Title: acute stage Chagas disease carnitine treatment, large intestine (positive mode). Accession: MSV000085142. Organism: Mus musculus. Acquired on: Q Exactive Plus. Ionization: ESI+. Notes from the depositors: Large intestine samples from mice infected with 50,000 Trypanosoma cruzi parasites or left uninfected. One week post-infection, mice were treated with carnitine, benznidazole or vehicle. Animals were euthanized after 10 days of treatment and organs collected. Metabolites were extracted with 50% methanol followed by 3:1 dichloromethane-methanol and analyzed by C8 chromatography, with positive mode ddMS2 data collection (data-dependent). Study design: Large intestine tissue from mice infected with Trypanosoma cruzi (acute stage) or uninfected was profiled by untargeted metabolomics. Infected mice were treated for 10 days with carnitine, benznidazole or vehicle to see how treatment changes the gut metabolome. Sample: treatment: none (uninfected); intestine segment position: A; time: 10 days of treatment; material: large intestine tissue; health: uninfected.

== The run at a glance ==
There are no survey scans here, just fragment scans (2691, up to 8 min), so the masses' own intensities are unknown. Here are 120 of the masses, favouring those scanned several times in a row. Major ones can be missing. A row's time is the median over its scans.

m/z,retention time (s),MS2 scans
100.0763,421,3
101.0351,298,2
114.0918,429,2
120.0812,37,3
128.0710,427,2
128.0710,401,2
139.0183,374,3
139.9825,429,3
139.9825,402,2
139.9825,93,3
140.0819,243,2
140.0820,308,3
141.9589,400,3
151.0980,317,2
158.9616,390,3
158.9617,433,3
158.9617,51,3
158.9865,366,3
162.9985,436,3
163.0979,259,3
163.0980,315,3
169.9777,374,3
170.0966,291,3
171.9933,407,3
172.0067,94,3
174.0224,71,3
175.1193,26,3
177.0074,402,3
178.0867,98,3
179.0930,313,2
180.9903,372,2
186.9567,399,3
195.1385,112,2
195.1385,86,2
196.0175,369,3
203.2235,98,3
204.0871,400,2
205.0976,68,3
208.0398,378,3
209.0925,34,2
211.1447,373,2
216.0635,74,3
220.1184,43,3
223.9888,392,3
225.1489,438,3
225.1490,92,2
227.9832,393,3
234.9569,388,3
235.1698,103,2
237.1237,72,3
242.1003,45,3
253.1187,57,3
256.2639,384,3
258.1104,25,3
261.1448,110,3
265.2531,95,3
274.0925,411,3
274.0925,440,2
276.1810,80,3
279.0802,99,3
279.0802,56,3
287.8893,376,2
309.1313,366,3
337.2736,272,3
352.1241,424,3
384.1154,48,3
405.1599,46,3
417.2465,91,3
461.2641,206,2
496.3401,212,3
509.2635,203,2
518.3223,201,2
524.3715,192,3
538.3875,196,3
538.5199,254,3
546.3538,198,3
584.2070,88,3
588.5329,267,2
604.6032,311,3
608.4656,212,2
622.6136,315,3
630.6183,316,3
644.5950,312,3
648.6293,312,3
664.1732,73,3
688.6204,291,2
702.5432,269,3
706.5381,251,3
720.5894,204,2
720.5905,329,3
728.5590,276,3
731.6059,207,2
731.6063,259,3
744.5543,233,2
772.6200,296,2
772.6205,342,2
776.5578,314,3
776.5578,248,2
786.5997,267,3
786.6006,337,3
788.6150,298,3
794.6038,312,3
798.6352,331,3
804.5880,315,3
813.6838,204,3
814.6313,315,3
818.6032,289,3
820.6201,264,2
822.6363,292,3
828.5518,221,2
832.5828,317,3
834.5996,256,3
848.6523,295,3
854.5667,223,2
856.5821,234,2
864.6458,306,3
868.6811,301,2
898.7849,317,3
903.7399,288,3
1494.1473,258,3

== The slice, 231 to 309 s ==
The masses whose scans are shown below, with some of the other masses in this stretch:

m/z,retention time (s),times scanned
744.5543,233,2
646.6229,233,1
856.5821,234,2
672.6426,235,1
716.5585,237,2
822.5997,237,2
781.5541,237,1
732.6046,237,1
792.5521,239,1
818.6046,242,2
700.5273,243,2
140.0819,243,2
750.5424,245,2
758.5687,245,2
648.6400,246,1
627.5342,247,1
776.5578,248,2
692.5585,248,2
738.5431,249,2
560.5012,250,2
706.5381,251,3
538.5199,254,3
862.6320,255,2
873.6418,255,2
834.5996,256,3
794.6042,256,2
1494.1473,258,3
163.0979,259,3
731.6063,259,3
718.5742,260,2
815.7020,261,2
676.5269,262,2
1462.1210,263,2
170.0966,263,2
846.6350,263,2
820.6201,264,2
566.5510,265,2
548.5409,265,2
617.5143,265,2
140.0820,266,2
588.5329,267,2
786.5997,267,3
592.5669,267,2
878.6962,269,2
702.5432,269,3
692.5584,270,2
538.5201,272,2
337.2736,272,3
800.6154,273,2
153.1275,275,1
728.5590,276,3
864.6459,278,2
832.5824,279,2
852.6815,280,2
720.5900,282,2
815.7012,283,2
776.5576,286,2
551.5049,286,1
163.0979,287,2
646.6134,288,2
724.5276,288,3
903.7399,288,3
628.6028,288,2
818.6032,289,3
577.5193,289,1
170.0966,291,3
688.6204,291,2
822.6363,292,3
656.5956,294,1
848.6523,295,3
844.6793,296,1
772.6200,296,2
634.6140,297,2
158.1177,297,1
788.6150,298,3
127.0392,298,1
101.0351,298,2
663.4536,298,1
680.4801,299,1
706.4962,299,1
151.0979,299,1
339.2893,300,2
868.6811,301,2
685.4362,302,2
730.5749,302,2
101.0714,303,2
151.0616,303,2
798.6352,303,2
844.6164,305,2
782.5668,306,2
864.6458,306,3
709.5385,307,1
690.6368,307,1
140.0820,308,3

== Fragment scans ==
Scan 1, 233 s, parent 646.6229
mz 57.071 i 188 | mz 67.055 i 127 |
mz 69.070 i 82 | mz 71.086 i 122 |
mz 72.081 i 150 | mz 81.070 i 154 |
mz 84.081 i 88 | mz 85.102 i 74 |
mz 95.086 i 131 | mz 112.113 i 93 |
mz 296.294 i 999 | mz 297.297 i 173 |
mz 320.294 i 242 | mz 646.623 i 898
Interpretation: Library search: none. Tentative formulas, best first: C41H80N3O2+ 0.49. Small ions: 112.113 C7H14N+, 95.086 C7H11+, 85.102 C6H13+, 84.081 C5H10N+, 81.070 C6H9+, 72.081 C4H10N+, 71.086 C5H11+, 69.070 C5H9+, 67.055 C5H7+, 57.071 C4H9+.

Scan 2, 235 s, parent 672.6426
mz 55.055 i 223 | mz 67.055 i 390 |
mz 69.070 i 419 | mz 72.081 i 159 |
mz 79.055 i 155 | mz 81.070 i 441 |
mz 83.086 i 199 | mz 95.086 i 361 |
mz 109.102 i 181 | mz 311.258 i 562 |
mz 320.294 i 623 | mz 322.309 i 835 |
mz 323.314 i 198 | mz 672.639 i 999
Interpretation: Ion formula probably C43H82N3O2+. (p = 0.67).
Candidates for C43H81N3O2 [M+H]+, with the chance of each: 0.19 CCCCCC=CCC=CCCCCCCCC(=O)NCCCCNCCCNC(=O)CCCCCCCC=CCCCCCCCC (in silico); 0.81 other
Peaks: 55.055: C4H7+; 67.055: C5H7+; 69.070: C5H9+; 72.081: C4H10N+; 79.055: C6H7+; 81.070: C6H9+; 83.086: C6H11+; 95.086: C7H11+; 109.102: C8H13+; 672.639: C43H82N3O2+ (precursor)

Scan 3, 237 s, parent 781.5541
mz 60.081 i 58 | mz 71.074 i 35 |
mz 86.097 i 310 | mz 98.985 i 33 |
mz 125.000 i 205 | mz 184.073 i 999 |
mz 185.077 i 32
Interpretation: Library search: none. No formula scored well. Small ions: 86.097 C5H12N+, 60.081 C3H10N+.

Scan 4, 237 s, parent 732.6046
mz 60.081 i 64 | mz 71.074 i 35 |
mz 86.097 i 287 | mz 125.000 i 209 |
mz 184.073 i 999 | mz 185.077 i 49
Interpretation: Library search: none. No formula scored well. Small ions: 86.097 C5H12N+, 60.081 C3H10N+.

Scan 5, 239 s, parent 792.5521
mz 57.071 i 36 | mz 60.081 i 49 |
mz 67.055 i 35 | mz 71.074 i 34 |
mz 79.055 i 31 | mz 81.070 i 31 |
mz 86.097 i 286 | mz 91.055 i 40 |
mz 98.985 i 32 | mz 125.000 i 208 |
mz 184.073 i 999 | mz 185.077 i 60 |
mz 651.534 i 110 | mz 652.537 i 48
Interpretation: Ion formula probably C45H79NO8P+. (p = 0.85). Likely class: Glycerophospholipids.
Peaks: 60.081: C3H10N+; 86.097: C5H12N+; 125.000: C2H6O4P+; 184.073: C5H15NO4P+

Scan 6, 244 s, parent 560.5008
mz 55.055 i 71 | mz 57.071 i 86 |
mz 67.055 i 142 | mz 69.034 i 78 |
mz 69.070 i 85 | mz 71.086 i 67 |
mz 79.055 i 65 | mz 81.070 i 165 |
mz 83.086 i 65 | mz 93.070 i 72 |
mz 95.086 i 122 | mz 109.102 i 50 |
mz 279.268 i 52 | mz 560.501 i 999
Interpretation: Likely formula C34H67NO3 ([M+Na]+, ion C34H67NNaO3+). (p = 0.77).
Peaks: 55.055: C4H7+; 57.071: C4H9+; 67.055: C5H7+; 69.034: C4H5O+; 69.070: C5H9+; 71.086: C5H11+; 79.055: C6H7+; 81.070: C6H9+; 83.086: C6H11+; 93.070: C7H9+; 95.086: C7H11+; 109.102: C8H13+; 279.268: C19H35O+; 560.501: C34H67NNaO3+ (precursor)

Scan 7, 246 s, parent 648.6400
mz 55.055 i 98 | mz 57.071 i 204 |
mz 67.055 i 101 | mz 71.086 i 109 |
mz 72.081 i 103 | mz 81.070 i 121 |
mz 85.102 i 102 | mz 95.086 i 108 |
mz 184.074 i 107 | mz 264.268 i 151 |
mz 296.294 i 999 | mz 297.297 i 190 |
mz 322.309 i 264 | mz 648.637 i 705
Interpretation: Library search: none. Tentative formulas, best first: C41H82N3O2+ 0.31. Small ions: 95.086 C7H11+, 85.102 C6H13+, 81.070 C6H9+, 72.081 C4H10N+, 71.086 C5H11+, 67.055 C5H7+, 57.071 C4H9+, 55.055 C4H7+.

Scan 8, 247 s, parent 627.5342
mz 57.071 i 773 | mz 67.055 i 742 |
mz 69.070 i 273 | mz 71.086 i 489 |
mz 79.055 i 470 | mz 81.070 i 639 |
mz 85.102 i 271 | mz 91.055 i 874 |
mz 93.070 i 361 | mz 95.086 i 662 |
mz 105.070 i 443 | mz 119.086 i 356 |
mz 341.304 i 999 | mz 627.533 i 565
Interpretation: Ion formula probably C41H71O4+. (p = 0.51).
Peaks: 57.071: C4H9+; 67.055: C5H7+; 69.070: C5H9+; 71.086: C5H11+; 79.055: C6H7+; 81.070: C6H9+; 85.102: C6H13+; 91.055: C7H7+; 93.070: C7H9+; 95.086: C7H11+; 105.070: C8H9+; 119.086: C9H11+; 341.304: C21H41O3+; 627.533: C41H71O4+ (precursor)

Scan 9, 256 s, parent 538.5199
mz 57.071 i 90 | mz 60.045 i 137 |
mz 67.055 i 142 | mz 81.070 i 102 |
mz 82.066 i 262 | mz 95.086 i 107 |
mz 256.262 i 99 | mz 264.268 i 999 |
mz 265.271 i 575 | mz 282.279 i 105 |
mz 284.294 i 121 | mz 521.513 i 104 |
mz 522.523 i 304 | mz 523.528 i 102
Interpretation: Elutes with scan 6, and the two masses fit one molecule, C34H67NO3, as [M+Na]+ there and [M+H]+ here. ceramide; Cer 18:1;O2/16:0; C34H67NO3; [M+H]+.
Peaks: 57.071: C4H9+; 60.045: C2H6NO+; 67.055: C5H7+; 81.070: C6H9+; 82.066: C5H8N+; 95.086: C7H11+; 264.268: C18H34N+; 282.279: C18H36NO+; 284.294: C18H38NO+

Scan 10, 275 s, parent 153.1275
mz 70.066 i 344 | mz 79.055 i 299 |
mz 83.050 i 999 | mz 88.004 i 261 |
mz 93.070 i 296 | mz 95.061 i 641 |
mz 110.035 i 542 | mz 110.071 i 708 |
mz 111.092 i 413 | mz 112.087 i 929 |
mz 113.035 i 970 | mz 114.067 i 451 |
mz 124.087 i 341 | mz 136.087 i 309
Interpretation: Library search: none. No formula scored well. Small ions: 124.087 C6H10N3+, 112.087 C5H10N3+, 111.092 C6H11N2+, 110.071 C5H8N3+, 95.061 C5H7N2+, 93.070 C7H9+, 83.050 C5H7O+, 79.055 C6H7+. Possible markers: 110.071 (histidine immonium).

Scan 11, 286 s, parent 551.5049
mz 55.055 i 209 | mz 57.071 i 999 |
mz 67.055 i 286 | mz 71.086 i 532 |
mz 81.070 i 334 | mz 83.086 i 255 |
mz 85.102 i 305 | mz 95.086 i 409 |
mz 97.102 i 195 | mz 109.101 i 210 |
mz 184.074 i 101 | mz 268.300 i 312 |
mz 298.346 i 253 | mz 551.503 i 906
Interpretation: Ion formula probably C35H67O4+.
Peaks: 55.055: C4H7+; 57.071: C4H9+; 67.055: C5H7+; 71.086: C5H11+; 81.070: C6H9+; 83.086: C6H11+; 85.102: C6H13+; 95.086: C7H11+; 97.102: C7H13+; 109.101: C8H13+; 551.503: C35H67O4+ (precursor)

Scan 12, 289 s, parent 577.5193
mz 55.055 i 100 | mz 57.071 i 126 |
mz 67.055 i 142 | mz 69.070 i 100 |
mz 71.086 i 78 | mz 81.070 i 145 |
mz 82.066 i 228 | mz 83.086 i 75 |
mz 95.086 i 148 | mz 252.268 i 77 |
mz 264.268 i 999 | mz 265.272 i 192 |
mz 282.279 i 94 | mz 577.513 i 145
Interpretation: Ion formula probably C37H69O4+. Much of the strong signal is not assigned to this ion.

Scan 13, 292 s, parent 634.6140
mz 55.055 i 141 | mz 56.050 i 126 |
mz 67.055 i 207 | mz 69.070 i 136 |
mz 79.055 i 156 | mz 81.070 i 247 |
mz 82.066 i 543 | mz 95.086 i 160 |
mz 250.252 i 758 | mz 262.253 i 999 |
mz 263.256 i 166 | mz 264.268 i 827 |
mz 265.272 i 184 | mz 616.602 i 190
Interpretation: ceramide; Cer 41:2;O2; C41H79NO3; [M+H]+.
Peaks: 55.055: C4H7+; 56.050: C3H6N+; 67.055: C5H7+; 69.070: C5H9+; 79.055: C6H7+; 81.070: C6H9+; 82.066: C5H8N+; 95.086: C7H11+; 250.252: C17H32N+; 262.253: C18H32N+; 264.268: C18H34N+; 616.602: C41H78NO2+ loss of H2O

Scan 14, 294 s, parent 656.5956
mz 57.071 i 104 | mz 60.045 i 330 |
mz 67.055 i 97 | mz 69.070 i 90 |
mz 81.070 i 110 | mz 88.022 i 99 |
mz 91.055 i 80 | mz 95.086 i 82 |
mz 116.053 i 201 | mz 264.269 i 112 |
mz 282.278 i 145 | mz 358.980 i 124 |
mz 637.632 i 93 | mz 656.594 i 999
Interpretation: Appears at about the same time as scan 13, and together they fit one molecule, C41H79NO3, as [M+H]+ there and [M+Na]+ here. That would make the ion C41H79NNaO3+.
Peaks: 57.071: C4H9+; 60.045: C2H6NO+; 67.055: C5H7+; 69.070: C5H9+; 81.070: C6H9+; 91.055: C7H7+; 95.086: C7H11+; 264.269: C18H34N+; 656.594: C41H79NNaO3+ (precursor)

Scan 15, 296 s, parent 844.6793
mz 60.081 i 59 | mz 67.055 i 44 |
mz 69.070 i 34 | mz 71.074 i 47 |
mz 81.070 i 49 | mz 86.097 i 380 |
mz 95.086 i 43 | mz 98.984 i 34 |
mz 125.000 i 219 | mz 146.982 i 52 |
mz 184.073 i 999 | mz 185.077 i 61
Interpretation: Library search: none. No formula scored well. Small ions: 86.097 C5H12N+, 60.081 C3H10N+.

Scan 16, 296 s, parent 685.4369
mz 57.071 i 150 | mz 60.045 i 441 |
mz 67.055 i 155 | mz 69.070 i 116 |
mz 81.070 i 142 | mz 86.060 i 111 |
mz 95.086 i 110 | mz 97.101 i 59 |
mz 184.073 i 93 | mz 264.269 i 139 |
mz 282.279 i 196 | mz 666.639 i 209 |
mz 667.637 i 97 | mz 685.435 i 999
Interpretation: Ion formula probably C42H63NaO4P+. This ion alone may not settle the call.

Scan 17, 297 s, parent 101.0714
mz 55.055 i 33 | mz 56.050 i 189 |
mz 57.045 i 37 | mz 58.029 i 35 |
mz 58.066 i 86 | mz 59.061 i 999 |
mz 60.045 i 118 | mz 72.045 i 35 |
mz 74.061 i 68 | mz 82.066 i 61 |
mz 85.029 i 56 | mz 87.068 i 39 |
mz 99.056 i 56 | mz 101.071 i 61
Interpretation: Likely formula C4H8N2O ([M+H]+, ion C4H9N2O+). (p = 0.82).
Peaks: 56.050: C3H6N+ loss of CH3NO; 58.066: C3H8N+ loss of HNCO; 59.061: C2H7N2+ loss of C2H2O; 60.045: C2H6NO+ loss of C2H3N; 74.061: C3H8NO+ loss of HCN; 101.071: C4H9N2O+ (precursor)

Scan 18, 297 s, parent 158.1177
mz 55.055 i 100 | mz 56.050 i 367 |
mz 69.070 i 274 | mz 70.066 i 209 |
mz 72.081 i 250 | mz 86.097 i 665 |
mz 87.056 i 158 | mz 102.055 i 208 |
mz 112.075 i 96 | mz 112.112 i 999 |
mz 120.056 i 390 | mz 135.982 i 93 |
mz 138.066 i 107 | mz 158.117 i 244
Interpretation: Likely formula C8H15NO2 ([M+H]+, ion C8H16NO2+). (p = 0.84).
Candidates for C8H15NO2 [M+H]+, with the chance of each: 0.12 2-(ethenylamino)-4-methylpentanoic acid, C=CNC(CC(C)C)C(=O)O; 0.04 2-methyl-4-(2-methylpropyl)-1,3-oxazolidin-5-one, CC(C)CC1NC(C)OC1=O; 0.84 other
Peaks: 55.055: C4H7+ loss of C4H9NO2; 56.050: C3H6N+ loss of C5H10O2; 69.070: C5H9+ loss of C3H7NO2; 70.066: C4H8N+ loss of C4H8O2; 72.081: C4H10N+ loss of C4H6O2; 86.097: C5H12N+ loss of C3H4O2; 102.055: C4H8NO2+ loss of C4H8; 112.075: C6H10NO+ loss of C2H6O; 112.112: C7H14N+ loss of CH2O2; 158.117: C8H16NO2+ (precursor)

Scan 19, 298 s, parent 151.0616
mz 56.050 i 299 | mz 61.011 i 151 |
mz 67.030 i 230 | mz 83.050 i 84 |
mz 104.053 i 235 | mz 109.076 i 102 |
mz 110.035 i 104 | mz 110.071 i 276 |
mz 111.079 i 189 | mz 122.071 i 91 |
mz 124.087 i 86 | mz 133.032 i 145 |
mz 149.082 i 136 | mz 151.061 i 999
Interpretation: Ion formula probably C6H7N4O+.

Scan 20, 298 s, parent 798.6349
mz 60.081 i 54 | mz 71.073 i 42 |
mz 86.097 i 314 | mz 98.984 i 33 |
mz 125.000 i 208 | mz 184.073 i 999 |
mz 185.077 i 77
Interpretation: Likely the lipid PC O-38:3 (C46H88NO7P, [M+H]+). This scan alone may not settle the call. (p = 0.84).
Peaks: 60.081: C3H10N+; 86.097: C5H12N+; 125.000: C2H6O4P+; 184.073: C5H15NO4P+

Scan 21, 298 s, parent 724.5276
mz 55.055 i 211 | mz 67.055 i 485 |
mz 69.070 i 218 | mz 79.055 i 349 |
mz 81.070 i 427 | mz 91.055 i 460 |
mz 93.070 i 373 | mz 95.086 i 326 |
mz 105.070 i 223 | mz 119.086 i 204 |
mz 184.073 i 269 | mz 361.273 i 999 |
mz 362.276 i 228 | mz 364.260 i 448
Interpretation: The ion is C41H75NO7P+. (p = 1.00). Likely class: Glycerophospholipids.
Peaks: 55.055: C4H7+; 67.055: C5H7+; 69.070: C5H9+; 79.055: C6H7+; 81.070: C6H9+; 91.055: C7H7+; 93.070: C7H9+; 95.086: C7H11+; 105.070: C8H9+; 119.086: C9H11+; 184.073: C5H15NO4P+; 361.273: C23H37O3+; 364.260: C18H39NO4P+

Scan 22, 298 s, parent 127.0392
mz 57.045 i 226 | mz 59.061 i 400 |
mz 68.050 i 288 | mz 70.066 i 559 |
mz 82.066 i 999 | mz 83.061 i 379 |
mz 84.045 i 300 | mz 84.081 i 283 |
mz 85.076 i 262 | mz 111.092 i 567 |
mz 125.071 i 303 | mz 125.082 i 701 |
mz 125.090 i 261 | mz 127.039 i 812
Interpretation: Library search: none. No formula scored well. Small ions: 57.045 C2H5N2+.

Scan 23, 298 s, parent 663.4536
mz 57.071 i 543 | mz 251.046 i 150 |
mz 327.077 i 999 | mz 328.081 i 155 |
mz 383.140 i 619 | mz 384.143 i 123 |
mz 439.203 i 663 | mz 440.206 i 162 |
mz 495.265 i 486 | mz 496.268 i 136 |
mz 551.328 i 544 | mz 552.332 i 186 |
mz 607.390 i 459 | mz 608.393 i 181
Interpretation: Level 3: C42H63O4P | [M+H]+ | Tris(2,4-di-tert-butylphenyl)phosphate or isomer | CC(C)(C)c1ccc(OP(=O)(Oc2ccc(C(C)(C)C)cc2C(C)(C)C)Oc2ccc(C(C)(C)C)cc2C(C)(C)C)c(C(C)(C)C)c1. Belongs to Organic acids and derivatives > Organic phosphoric acids and derivatives.
Peaks: 327.077: C18H16O4P+; 383.140: C22H24O4P+; 439.203: C26H32O4P+; 495.265: C30H40O4P+ loss of C12H24; 551.328: C34H48O4P+ loss of C8H16; 607.390: C38H56O4P+ loss of C4H8

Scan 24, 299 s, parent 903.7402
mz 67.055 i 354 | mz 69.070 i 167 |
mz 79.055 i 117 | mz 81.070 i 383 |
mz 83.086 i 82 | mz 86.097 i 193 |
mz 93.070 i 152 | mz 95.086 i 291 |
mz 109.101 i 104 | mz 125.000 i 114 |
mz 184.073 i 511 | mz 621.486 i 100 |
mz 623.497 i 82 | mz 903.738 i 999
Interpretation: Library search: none. No formula scored well. Small ions: 109.101 C8H13+, 95.086 C7H11+, 93.070 C7H9+, 86.097 C5H12N+, 83.086 C6H11+, 81.070 C6H9+, 79.055 C6H7+, 69.070 C5H9+, 67.055 C5H7+.

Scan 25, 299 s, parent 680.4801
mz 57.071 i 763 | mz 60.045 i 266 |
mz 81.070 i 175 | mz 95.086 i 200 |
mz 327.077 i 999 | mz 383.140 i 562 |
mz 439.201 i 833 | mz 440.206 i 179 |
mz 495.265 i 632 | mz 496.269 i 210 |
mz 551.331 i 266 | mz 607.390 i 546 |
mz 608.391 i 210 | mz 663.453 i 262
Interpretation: Elutes with scan 23, and the two masses fit one molecule, C42H63O4P, as [M+H]+ there and [M+NH4]+ here. The ion is then C42H67NO4P+.
Peaks: 57.071: C4H9+; 81.070: C6H9+; 95.086: C7H11+; 383.140: C22H24O4P+; 495.265: C30H40O4P+ loss of C12H27N; 551.331: C34H48O4P+ loss of C8H19N; 607.390: C38H56O4P+ loss of C4H11N; 663.453: C42H64O4P+ loss of NH3

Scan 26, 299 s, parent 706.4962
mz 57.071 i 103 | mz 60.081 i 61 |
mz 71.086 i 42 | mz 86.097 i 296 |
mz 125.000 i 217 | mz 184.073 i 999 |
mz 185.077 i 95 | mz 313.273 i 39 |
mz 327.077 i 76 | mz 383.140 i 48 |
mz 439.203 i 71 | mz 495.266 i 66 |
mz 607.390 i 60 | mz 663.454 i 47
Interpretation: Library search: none. No formula scored well. Small ions: 86.097 C5H12N+, 60.081 C3H10N+, 57.071 C4H9+.

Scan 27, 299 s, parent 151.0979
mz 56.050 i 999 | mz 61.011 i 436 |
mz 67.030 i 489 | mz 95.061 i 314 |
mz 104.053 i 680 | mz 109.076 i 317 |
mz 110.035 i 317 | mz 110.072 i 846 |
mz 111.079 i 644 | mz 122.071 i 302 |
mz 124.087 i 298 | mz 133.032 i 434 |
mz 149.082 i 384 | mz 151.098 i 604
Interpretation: The ion is C7H11N4+. (p = 0.92).
Peaks: 56.050: C3H6N+ loss of C4H5N3; 67.030: C3H3N2+ loss of C4H8N2; 95.061: C5H7N2+ loss of C2H4N2; 109.076: C6H9N2+ loss of CH2N2; 110.072: C5H8N3+ loss of C2H3N; 122.071: C6H8N3+ loss of CH3N; 124.087: C6H10N3+ loss of HCN; 151.098: C7H11N4+ (precursor)

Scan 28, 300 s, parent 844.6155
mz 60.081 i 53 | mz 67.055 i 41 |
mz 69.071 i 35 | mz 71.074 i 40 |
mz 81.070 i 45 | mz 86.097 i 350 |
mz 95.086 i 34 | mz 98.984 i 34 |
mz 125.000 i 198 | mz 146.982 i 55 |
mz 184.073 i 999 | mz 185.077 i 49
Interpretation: Ion formula probably C48H88NNaO7P+. This ion alone may not settle the call. (p = 0.59).
Peaks: 60.081: C3H10N+; 67.055: C5H7+; 81.070: C6H9+; 86.097: C5H12N+; 146.982: C2H5NaO4P+

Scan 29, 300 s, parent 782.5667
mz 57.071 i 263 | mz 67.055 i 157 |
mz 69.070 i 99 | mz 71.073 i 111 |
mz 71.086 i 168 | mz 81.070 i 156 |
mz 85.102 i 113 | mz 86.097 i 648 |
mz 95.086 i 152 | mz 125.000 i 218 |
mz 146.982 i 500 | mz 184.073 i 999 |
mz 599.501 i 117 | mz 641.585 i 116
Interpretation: The ion is C42H82NNaO8P+. (p = 0.95). Likely class: Glycerophospholipids.
Peaks: 57.071: C4H9+; 67.055: C5H7+; 69.070: C5H9+; 71.086: C5H11+; 81.070: C6H9+; 85.102: C6H13+; 86.097: C5H12N+; 95.086: C7H11+; 146.982: C2H5NaO4P+; 599.501: C37H68NaO4+ loss of C5H14NO4P; 641.585: C41H78NaO3+ loss of CH4NO5P

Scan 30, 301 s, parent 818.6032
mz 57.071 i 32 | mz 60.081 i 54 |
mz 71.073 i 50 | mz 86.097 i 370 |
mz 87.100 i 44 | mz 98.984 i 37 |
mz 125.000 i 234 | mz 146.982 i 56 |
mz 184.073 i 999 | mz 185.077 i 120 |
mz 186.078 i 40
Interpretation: Likely formula C48H84NO7P ([M+H]+, ion C48H85NO7P+). (p = 0.90).
Peaks: 60.081: C3H10N+; 86.097: C5H12N+; 125.000: C2H6O4P+; 184.073: C5H15NO4P+

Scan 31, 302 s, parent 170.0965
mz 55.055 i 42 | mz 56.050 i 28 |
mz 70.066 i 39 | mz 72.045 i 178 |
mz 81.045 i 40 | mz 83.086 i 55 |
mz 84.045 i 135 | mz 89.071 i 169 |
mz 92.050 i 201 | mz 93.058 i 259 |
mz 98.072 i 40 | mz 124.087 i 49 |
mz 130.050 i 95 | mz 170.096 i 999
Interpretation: The ion is C12H12N+.

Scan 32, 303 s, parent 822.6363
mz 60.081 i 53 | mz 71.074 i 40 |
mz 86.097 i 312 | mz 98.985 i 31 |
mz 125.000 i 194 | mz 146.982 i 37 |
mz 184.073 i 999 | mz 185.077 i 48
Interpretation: Likely the lipid PC O-40:5 (C48H88NO7P, [M+H]+). (p = 0.89).
Peaks: 60.081: C3H10N+; 86.097: C5H12N+; 125.000: C2H6O4P+; 184.073: C5H15NO4P+

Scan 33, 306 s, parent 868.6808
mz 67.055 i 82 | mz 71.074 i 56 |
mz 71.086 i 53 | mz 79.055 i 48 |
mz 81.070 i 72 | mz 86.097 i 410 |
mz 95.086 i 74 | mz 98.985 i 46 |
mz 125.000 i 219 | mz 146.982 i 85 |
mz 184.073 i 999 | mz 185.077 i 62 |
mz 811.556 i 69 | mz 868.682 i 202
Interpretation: Likely formula C50H94NO8P ([M+H]+, ion C50H95NO8P+). (p = 0.87). Likely class: Glycerophospholipids. This scan alone may not settle the call.
Peaks: 67.055: C5H7+; 71.086: C5H11+; 79.055: C6H7+; 81.070: C6H9+; 86.097: C5H12N+; 95.086: C7H11+; 98.985: H4O4P+; 125.000: C2H6O4P+; 184.073: C5H15NO4P+

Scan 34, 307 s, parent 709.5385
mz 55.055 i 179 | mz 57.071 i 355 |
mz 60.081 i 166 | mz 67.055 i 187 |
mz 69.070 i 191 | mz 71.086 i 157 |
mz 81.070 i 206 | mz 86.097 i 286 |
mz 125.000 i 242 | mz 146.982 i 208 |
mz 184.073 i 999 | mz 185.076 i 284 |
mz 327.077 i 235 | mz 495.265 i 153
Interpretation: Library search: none. No formula scored well. Small ions: 86.097 C5H12N+, 81.070 C6H9+, 71.086 C5H11+, 69.070 C5H9+, 67.055 C5H7+, 60.081 C3H10N+, 57.071 C4H9+, 55.055 C4H7+.

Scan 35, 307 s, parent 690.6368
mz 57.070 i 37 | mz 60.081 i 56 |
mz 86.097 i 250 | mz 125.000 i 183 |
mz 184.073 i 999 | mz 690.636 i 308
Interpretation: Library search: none. No formula scored well. Small ions: 86.097 C5H12N+, 60.081 C3H10N+.

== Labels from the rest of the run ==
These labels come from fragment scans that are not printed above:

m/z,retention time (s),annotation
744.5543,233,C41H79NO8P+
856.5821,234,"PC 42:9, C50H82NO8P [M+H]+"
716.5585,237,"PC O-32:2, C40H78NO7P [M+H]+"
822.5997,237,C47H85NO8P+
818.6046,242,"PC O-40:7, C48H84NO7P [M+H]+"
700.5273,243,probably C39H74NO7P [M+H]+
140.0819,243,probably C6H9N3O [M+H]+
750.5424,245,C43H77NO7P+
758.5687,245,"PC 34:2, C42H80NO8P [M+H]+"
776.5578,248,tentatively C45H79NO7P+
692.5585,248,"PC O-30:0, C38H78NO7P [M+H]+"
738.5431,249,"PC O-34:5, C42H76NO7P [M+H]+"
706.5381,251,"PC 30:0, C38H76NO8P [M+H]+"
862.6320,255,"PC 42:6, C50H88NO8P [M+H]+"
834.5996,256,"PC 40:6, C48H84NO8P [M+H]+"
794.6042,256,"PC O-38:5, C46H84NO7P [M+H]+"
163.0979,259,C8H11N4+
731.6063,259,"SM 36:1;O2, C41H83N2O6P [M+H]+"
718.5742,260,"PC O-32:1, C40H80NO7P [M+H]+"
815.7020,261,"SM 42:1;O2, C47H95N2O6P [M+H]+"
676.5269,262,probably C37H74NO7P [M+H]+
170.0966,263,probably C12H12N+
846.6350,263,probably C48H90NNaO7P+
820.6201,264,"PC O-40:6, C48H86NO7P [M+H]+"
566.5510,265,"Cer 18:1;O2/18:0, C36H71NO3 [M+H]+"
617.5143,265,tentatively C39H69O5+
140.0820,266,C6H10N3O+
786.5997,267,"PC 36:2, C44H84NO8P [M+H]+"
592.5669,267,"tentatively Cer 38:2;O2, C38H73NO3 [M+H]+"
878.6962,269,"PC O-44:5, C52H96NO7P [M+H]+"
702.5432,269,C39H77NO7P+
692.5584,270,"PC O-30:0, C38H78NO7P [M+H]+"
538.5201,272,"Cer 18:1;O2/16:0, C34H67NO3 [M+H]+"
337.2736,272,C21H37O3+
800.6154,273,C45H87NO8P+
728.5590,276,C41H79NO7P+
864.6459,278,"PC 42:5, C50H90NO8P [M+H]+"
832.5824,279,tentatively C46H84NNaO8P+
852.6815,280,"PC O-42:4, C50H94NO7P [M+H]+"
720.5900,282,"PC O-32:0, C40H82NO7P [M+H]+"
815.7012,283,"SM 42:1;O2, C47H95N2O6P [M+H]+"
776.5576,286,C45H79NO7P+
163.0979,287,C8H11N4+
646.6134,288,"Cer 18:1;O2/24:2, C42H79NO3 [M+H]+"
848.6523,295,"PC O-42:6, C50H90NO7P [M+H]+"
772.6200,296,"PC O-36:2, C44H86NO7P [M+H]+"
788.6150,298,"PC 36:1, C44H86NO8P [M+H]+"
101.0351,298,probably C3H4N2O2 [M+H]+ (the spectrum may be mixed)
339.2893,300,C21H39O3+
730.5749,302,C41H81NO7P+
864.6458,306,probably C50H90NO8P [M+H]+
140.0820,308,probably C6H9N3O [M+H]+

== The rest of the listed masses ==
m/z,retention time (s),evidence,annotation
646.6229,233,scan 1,unassigned
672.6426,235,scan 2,tentatively C43H82N3O2+
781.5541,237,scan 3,unassigned
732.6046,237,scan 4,unassigned
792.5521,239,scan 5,tentatively C45H79NO8P+
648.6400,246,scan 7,unassigned
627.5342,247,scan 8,tentatively C41H71O4+
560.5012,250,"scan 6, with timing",probably [M+Na]+ of the molecule that gives 538.5199 (Cer 18:1;O2/16:0)
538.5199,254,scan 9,"Cer 18:1;O2/16:0, C34H67NO3 [M+H]+"
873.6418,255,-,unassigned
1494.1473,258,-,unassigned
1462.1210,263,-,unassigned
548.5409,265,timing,probably [M+H-H2O]+ of the molecule that gives 566.5510 (Cer 18:1;O2/18:0)
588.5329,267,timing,probably [M+Na]+ of the molecule that gives 566.5510 (Cer 18:1;O2/18:0)
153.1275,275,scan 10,unassigned
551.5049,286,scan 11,tentatively C35H67O4+
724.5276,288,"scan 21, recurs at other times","C41H75NO7P+ (perhaps background, or a peak's tail)"
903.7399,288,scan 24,unassigned
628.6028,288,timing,probably [M+H-H2O]+ of the molecule that gives 646.6134 (Cer 18:1;O2/24:2)
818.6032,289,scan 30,probably C48H84NO7P [M+H]+
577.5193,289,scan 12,tentatively C37H69O4+ (the spectrum may be mixed)
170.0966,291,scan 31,probably C12H12N+
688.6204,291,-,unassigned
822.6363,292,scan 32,"likely PC O-40:5, C48H88NO7P [M+H]+"
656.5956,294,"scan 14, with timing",probably [M+Na]+ of the molecule that gives 634.6140 (Cer 41:2;O2)
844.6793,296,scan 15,unassigned
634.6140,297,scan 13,"Cer 41:2;O2, C41H79NO3 [M+H]+"
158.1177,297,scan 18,probably C8H15NO2 [M+H]+
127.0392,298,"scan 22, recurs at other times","unassigned (perhaps background, or a peak's tail)"
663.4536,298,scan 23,"tentatively Tris(2,4-di-tert-butylphenyl)phosphate or an isomer, C42H63O4P [M+H]+, usually a lab contaminant"
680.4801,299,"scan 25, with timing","probably [M+NH4]+ of the molecule that gives 663.4536 (tentatively Tris(2,4-di-tert-butylphenyl)phosphate or an isomer), usually a lab contaminant"
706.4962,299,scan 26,unassigned
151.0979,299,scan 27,C7H11N4+
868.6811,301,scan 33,probably C50H94NO8P [M+H]+
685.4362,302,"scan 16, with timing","probably [M+Na]+ of the molecule that gives 663.4536 (tentatively Tris(2,4-di-tert-butylphenyl)phosphate or an isomer), usually a lab contaminant"
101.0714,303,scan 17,probably C4H8N2O [M+H]+
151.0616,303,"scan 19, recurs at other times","tentatively C6H7N4O+ (perhaps background, or a peak's tail)"
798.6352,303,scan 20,"likely PC O-38:3, C46H88NO7P [M+H]+"
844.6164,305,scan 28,tentatively C48H88NNaO7P+
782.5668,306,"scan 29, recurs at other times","C42H82NNaO8P+ (perhaps background, or a peak's tail)"
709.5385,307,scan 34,unassigned
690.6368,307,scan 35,unassigned

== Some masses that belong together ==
- At 254 s, 2 masses probably come from one molecule, Cer 18:1;O2/16:0 (C34H67NO3): 538.5199 [M+H]+ and 560.5012 [M+Na]+.
- At 265 s, 3 masses probably come from one molecule, Cer 18:1;O2/18:0 (C36H71NO3): 566.5510 [M+H]+, 588.5329 [M+Na]+ and 548.5409 [M+H-H2O]+.
- At 288 s, 2 masses probably come from one molecule, Cer 18:1;O2/24:2 (C42H79NO3): 646.6134 [M+H]+ and 628.6028 [M+H-H2O]+.
- At 297 s, 2 masses probably come from one molecule, Cer 41:2;O2 (C41H79NO3): 634.6140 [M+H]+ and 656.5956 [M+Na]+.
- At 298 s, 3 masses probably come from one molecule, tentatively Tris(2,4-di-tert-butylphenyl)phosphate or an isomer (C42H63O4P), usually a lab contaminant: 663.4536 [M+H]+, 685.4362 [M+Na]+ and 680.4801 [M+NH4]+.